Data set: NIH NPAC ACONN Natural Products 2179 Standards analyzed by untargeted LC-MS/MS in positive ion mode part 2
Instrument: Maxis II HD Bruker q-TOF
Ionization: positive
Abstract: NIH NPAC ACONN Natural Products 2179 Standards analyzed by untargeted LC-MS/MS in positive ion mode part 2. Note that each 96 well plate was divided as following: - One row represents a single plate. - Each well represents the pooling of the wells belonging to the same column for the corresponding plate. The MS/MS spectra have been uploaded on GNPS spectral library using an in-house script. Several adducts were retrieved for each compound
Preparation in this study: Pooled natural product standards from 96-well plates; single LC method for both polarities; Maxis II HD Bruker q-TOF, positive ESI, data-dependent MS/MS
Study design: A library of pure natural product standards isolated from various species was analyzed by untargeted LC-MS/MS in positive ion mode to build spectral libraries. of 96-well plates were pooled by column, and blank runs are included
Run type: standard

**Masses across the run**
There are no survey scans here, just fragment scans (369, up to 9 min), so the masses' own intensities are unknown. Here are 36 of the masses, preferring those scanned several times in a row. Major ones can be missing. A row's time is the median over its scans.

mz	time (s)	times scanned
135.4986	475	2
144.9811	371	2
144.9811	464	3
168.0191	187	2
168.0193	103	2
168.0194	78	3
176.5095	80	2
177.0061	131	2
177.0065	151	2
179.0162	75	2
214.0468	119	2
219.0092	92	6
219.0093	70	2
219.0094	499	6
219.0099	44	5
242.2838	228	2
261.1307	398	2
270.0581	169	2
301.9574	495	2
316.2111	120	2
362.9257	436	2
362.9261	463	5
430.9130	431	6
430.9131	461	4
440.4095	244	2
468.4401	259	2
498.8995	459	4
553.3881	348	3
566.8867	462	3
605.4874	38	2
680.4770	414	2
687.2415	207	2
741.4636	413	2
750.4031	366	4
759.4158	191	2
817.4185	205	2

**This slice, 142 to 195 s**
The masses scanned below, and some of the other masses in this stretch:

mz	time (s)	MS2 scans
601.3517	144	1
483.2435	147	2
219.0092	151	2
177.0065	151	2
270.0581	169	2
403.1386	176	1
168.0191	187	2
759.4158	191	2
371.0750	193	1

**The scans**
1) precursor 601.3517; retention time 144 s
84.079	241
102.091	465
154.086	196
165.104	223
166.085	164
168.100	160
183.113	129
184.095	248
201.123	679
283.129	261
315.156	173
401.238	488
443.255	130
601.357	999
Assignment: Best structure, with high confidence: deferrioxamine E, O=C1CCC(O)=NCCCCCN(O)C(=O)CCC(O)=NCCCCCN(O)C(=O)CCC(O)=NCCCCCN1O (C27H48N6O9, [M+H]+). Confidence 0.91. Likely class: Macrolactams.
Ranked candidates for C27H48N6O9 [M+H]+: 91% deferrioxamine E, O=C1CCC(O)=NCCCCCN(O)C(=O)CCC(O)=NCCCCCN(O)C(=O)CCC(O)=NCCCCCN1O; 9% not listed

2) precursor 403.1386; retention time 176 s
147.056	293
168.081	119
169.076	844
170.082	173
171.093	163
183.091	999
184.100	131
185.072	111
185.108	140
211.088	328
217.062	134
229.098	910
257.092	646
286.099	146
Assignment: C22H19N4O4+; most likely C22H18N4O4 as [M+H]+. No structure assigned. Confidence 0.95.
Ranked candidates: 9% Fumigatoside F, CC1NC2N(C1=O)c1ccccc1C2(O)CC(C(=O)O)n1cnc2ccccc2c1=O as [M+H-H2O]+; 9% Tryptoquivaline F, CC1NC2N(C1=O)c1ccccc1C21CC(n2cnc3ccccc3c2=O)C(=O)O1 as [M+H]+; 82% not listed

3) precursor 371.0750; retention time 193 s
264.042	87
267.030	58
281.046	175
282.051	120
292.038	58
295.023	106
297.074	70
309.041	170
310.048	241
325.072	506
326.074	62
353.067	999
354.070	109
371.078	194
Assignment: C19H15O8+; most likely C19H14O8 as [M+H]+. No structure assigned. Confidence 0.92.
Ranked candidates for C19H14O8 [M+H]+: 8% COc1ccc2c(c1OC)C(=O)c1c3c(c(CO)c(O)c1C2=O)C(=O)OC3; 5% COc1c(O)ccc2oc3cc4c(c(OC)c3c(=O)c12)C1(O)C=COC1O4 (in silico); 87% not listed

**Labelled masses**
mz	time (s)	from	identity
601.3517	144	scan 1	deferrioxamine E, C27H48N6O9 [M+H]+
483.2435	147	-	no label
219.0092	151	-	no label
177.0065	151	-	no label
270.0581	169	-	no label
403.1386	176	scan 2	probably C22H18N4O4 [M+H]+
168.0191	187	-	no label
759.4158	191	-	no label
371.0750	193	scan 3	probably C19H14O8 [M+H]+